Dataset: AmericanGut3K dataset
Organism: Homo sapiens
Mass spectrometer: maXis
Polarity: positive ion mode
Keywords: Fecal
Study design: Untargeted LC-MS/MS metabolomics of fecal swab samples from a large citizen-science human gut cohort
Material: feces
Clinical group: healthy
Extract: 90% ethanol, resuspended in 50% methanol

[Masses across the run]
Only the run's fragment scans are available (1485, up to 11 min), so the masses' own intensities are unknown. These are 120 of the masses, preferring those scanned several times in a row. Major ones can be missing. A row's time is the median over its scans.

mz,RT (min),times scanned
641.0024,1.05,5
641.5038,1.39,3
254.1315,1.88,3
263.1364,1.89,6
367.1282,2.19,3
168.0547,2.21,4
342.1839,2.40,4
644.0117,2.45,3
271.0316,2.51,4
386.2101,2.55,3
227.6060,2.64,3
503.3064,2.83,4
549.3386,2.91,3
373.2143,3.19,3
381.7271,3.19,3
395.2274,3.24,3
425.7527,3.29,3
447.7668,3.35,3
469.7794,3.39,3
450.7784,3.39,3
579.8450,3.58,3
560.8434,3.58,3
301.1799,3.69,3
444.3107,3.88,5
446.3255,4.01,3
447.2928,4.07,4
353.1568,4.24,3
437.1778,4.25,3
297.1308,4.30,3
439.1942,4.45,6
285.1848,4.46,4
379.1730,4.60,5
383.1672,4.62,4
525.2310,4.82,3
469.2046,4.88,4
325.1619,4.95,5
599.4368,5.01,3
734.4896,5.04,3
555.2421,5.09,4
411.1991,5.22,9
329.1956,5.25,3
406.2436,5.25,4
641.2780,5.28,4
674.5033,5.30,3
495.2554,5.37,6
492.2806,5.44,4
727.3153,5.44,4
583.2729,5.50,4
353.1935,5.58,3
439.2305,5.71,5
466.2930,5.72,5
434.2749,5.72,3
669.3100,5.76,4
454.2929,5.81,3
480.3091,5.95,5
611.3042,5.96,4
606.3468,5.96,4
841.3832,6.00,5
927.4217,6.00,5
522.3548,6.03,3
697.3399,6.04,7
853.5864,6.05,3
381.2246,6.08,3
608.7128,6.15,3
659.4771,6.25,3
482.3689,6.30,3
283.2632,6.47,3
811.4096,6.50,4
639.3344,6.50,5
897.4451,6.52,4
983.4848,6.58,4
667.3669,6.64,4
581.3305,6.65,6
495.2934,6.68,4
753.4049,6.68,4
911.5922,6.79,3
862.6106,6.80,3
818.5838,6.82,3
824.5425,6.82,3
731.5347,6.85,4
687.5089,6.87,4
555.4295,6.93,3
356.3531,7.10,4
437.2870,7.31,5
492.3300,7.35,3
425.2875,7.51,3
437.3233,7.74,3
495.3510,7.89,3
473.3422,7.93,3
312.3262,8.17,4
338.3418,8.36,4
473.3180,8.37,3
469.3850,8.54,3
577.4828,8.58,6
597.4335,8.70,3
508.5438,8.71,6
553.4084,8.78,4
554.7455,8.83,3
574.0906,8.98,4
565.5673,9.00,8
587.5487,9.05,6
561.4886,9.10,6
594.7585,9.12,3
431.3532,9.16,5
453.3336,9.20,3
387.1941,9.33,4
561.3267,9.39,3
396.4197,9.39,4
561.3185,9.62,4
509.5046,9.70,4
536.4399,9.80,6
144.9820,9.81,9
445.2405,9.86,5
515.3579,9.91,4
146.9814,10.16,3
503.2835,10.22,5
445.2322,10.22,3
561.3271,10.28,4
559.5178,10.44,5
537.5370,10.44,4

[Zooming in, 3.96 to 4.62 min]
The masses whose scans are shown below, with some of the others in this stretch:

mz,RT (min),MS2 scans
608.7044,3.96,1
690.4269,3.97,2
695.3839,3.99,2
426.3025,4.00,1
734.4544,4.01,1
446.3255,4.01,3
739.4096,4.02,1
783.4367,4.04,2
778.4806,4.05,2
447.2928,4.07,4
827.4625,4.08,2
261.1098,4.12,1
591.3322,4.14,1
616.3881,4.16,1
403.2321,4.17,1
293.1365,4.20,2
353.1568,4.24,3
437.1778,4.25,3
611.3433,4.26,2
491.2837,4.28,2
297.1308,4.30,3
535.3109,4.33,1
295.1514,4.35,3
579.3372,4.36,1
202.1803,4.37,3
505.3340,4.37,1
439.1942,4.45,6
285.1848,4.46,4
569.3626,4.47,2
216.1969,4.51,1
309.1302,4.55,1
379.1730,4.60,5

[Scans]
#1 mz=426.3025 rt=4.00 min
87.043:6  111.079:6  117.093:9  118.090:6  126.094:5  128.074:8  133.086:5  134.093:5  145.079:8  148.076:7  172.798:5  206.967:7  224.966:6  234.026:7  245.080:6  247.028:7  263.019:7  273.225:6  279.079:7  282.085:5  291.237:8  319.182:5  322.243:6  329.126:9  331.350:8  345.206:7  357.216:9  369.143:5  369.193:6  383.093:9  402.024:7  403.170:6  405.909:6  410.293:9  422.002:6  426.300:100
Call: Best ion formula, uncertain: C27H40NO3+. This scan alone may not settle the call.

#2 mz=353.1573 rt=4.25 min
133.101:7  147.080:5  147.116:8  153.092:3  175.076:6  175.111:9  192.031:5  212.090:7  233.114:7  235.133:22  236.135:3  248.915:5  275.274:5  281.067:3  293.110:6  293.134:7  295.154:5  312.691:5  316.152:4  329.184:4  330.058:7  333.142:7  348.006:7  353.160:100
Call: By mass alone: 147.116 C11H15+, 133.101 C10H13+.

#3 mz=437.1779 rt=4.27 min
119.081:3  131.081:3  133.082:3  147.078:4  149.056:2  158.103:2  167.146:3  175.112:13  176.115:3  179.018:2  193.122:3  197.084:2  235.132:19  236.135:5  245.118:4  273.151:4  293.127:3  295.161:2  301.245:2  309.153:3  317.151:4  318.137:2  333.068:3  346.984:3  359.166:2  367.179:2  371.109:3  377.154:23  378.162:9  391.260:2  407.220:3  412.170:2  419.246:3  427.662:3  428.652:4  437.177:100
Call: Best ion formula, uncertain: C20H30NaO9+. (p = 0.88).
Peaks:
437.177 = C20H30NaO9+ (precursor)
378.162 = C18H27NaO7+•
377.154 = C18H26NaO7+ (loss of C2H4O2)
309.153 = C13H25O8+ (loss of C7H5NaO)
245.118 = C15H17O3+
235.132 = C14H19O3+
193.122 = C12H17O2+
179.018 = C5H7O7+
175.112 = C12H15O+
147.078 = C8H12NaO+

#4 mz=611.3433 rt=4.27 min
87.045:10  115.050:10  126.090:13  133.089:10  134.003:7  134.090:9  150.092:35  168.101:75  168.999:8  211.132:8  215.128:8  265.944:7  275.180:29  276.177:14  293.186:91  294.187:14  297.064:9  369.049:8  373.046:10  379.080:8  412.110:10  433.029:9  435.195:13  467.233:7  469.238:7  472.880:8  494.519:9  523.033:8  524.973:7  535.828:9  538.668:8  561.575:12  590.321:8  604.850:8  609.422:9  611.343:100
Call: C33H47N4O7+; most likely C33H46N4O7 as [M+H]+. No structure assigned. This scan alone may not settle the call. (p = 0.76).
Peaks:
611.343 = C33H47N4O7+ (precursor)
469.238 = C31H33O4+
467.233 = C30H31N2O3+
435.195 = C30H27O3+
293.186 = C16H25N2O3+
275.180 = C21H23+
211.132 = C12H19O3+
168.999 = C4HN4O4+
168.101 = C9H14NO2+
150.092 = C9H12NO+
126.090 = C7H12NO+
115.050 = C4H7N2O2+

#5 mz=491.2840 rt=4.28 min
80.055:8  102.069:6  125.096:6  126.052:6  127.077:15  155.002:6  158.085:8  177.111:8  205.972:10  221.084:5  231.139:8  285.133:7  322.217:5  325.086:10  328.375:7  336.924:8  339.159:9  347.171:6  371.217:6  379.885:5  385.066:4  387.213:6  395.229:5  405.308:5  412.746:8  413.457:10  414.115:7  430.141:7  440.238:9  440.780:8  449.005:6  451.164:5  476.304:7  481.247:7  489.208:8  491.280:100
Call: Best ion formula, uncertain: C22H44NaO10+. This ion alone may not settle the call.

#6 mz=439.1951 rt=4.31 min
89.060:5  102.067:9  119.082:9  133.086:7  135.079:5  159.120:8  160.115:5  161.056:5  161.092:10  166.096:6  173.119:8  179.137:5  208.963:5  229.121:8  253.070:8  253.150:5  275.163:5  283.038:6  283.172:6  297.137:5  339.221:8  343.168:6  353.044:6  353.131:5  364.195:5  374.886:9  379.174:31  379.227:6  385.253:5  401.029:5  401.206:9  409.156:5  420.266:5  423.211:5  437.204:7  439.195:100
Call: Best ion formula, uncertain: C20H32NaO9+. This scan alone may not settle the call.

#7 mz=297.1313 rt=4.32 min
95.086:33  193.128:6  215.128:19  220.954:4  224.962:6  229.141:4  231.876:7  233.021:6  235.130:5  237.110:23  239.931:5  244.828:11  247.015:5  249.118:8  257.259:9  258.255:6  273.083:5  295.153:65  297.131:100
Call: Best ion formula, uncertain: C13H22NaO6+. This scan alone may not settle the call.

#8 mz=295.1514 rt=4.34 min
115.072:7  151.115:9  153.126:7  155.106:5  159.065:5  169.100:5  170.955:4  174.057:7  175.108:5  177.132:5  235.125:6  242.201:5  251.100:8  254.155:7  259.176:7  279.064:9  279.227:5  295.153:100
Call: Best ion formula, uncertain: C14H24NaO5+. This scan alone may not settle the call.

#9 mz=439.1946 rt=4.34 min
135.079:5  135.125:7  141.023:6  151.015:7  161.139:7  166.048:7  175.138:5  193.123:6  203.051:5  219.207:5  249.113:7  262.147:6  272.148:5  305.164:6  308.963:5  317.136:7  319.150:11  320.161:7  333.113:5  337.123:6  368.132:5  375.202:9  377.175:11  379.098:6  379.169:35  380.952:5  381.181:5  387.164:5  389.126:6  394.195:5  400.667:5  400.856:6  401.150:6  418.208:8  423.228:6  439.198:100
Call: By mass alone: 161.139 C6H17N4O+.

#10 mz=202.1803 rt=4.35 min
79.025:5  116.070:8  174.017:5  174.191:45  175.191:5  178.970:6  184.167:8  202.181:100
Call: Composition C11H24NO2+; not identified further. This scan alone may not settle the call.

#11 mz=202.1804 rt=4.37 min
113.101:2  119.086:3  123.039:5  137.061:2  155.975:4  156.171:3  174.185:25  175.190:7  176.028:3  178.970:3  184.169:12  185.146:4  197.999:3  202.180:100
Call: C11H24NO2+; most likely C11H23NO2 as [M+H]+. No structure assigned. This scan alone may not settle the call. (p = 0.78).
Structure candidates for C11H23NO2 [M+H]+, most likely first:
11-aminoundecanoicacid, NCCCCCCCCCCC(=O)O: 0.19
other: 0.81
Peaks:
202.180 = C11H24NO2+ (precursor)
184.169 = C11H22NO+ (loss of H2O)
174.185 = C10H24NO+ (loss of CO)

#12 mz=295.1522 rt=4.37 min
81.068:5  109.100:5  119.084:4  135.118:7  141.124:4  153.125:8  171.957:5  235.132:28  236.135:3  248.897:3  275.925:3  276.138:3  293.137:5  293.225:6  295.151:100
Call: C14H24NaO5+; most likely C14H24O5 as [M+Na]+. No structure assigned. This scan alone may not settle the call. (p = 0.71).
Peaks:
295.151 = C14H24NaO5+ (precursor)
235.132 = C14H19O3+
153.125 = C8H18NaO+ (loss of C6H6O4)
135.118 = C10H15+ (loss of C4H9NaO5)

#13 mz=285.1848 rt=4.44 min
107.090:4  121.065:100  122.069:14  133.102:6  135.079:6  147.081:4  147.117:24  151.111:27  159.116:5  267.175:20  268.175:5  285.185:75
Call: Likely Androsta-1,4-Dien-3,17-Dione, CC12C=CC(=O)C=C1CCC1C2CCC2(C)C(=O)CCC12 (C19H24O2, [M+H]+). (p = 0.75). Class: Steroids and steroid derivatives.
Structure candidates for C19H24O2 [M+H]+, most likely first:
Androsta-1,4-Dien-3,17-Dione, CC12C=CC(=O)C=C1CCC1C2CCC2(C)C(=O)CCC12: 0.75
CC12CCC3C(CCC4=CC(=O)C=CC43C)C1CC(=O)C2: 0.10
other: 0.15
Peaks:
285.185 = C19H25O2+ (precursor)
267.175 = C19H23O+ (loss of H2O)
159.116 = C12H15+ (loss of C7H10O2)
151.111 = C10H15O+ (loss of C9H10O)
147.117 = C11H15+ (loss of C8H10O2)
135.079 = C9H11O+ (loss of C10H14O)
133.102 = C10H13+ (loss of C9H12O2)
121.065 = C8H9O+ (loss of C11H16O)

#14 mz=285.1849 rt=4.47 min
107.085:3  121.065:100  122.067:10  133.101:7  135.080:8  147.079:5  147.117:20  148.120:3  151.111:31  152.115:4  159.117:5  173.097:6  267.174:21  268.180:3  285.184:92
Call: Likely Androsta-1,4-Dien-3,17-Dione, CC12C=CC(=O)C=C1CCC1C2CCC2(C)C(=O)CCC12 (C19H24O2, [M+H]+). (p = 0.76). Class: Steroids and steroid derivatives.
Structure candidates for C19H24O2 [M+H]+, most likely first:
Androsta-1,4-Dien-3,17-Dione, CC12C=CC(=O)C=C1CCC1C2CCC2(C)C(=O)CCC12: 0.76
CC12CCC3C(CCC4=CC(=O)C=CC43C)C1CC(=O)C2: 0.10
other: 0.14
Peaks:
285.184 = C19H25O2+ (precursor)
267.174 = C19H23O+ (loss of H2O)
173.097 = C12H13O+ (loss of C7H12O)
159.117 = C12H15+ (loss of C7H10O2)
151.111 = C10H15O+ (loss of C9H10O)
147.117 = C11H15+ (loss of C8H10O2)
135.080 = C9H11O+ (loss of C10H14O)
133.101 = C10H13+ (loss of C9H12O2)
121.065 = C8H9O+ (loss of C11H16O)

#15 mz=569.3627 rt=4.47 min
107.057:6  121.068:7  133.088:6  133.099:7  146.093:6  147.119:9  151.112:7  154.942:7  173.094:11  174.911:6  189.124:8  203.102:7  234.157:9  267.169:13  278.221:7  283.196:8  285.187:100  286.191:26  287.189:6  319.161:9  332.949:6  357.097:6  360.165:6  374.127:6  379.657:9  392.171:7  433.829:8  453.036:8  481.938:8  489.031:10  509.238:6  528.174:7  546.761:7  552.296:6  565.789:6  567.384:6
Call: Comes out with scan 13, and the two masses fit one molecule, C19H24O2, as [M+H]+ there and [2M+H]+ here. So this ion is probably C38H49O4+.

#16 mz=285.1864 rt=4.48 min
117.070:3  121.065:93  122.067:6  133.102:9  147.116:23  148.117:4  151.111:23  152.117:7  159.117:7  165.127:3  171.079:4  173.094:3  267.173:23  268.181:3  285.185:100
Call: Likely Androsta-1,4-Dien-3,17-Dione, CC12C=CC(=O)C=C1CCC1C2CCC2(C)C(=O)CCC12 (C19H24O2, [M+H]+). (p = 0.74). Class: Steroids and steroid derivatives.
Structure candidates for C19H24O2 [M+H]+, most likely first:
Androsta-1,4-Dien-3,17-Dione, CC12C=CC(=O)C=C1CCC1C2CCC2(C)C(=O)CCC12: 0.74
CC12CCC3C(CCC4=CC(=O)C=CC43C)C1CC(=O)C2: 0.10
other: 0.16
Peaks:
285.185 = C19H25O2+ (precursor)
267.173 = C19H23O+ (loss of H2O)
159.117 = C12H15+ (loss of C7H10O2)
151.111 = C10H15O+ (loss of C9H10O)
147.116 = C11H15+ (loss of C8H10O2)
133.102 = C10H13+ (loss of C9H12O2)
121.065 = C8H9O+ (loss of C11H16O)

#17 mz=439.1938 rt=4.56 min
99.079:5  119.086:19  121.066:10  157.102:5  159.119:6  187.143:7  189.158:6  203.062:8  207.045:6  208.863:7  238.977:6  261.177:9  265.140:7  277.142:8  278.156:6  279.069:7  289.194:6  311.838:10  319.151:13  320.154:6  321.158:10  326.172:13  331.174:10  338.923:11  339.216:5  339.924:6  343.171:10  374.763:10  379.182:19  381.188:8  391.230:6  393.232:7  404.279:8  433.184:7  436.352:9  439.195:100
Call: Best ion formula, uncertain: C20H32NaO9+. This scan alone may not settle the call.

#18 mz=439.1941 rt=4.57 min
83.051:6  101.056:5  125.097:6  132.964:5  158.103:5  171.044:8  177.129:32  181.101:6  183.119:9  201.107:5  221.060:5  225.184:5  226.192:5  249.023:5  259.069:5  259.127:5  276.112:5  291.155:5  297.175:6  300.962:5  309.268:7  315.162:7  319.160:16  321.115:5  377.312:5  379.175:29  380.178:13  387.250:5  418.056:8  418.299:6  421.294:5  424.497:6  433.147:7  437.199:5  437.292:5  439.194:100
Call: Best ion formula, uncertain: C20H32NaO9+. This scan alone may not settle the call.

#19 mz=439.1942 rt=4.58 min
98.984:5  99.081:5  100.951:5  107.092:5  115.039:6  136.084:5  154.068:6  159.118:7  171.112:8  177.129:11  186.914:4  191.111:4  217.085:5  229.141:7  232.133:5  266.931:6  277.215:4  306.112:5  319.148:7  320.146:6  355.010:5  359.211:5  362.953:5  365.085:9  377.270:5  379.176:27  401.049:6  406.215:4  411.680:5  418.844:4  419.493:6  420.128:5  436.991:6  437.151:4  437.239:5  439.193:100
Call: Composition C20H32NaO9+; not identified further. This scan alone may not settle the call.

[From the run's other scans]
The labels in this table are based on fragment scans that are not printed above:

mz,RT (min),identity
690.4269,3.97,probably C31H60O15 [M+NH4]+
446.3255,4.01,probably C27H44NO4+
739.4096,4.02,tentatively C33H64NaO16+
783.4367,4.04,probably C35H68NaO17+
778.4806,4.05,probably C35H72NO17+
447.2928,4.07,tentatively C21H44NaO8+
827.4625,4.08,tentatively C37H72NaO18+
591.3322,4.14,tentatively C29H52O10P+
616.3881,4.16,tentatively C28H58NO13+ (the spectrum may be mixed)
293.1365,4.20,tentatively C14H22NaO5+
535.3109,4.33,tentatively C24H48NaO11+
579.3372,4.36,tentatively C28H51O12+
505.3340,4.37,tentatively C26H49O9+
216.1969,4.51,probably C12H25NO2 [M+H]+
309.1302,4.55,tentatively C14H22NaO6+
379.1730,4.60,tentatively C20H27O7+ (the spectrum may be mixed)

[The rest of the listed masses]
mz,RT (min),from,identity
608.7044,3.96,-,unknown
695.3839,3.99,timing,probably [M+Na]+ of the molecule that gives 690.4269 (C31H60O15)
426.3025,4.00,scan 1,tentatively C27H40NO3+
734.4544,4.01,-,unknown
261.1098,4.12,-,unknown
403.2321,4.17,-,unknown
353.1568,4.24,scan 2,unknown
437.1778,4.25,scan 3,tentatively C20H30NaO9+
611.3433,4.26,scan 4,probably C33H46N4O7 [M+H]+
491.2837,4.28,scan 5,tentatively C22H44NaO10+
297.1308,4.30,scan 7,tentatively C13H22NaO6+
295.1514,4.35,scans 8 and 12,probably C14H24O5 [M+Na]+
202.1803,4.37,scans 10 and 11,probably C11H23NO2 [M+H]+
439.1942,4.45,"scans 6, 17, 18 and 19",tentatively C20H32NaO9+
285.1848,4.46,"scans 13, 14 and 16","likely Androsta-1,4-Dien-3,17-Dione, C19H24O2 [M+H]+"
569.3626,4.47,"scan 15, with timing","probably [2M+H]+ of the molecule that gives 285.1848 (likely Androsta-1,4-Dien-3,17-Dione)"

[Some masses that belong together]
- At 3.97 min, 2 masses probably come from one molecule, C31H60O15: 690.4269 [M+NH4]+ and 695.3839 [M+Na]+.
- At 4.46 min, 2 masses probably come from one molecule, likely Androsta-1,4-Dien-3,17-Dione (C19H24O2): 285.1848 [M+H]+ and 569.3626 [2M+H]+.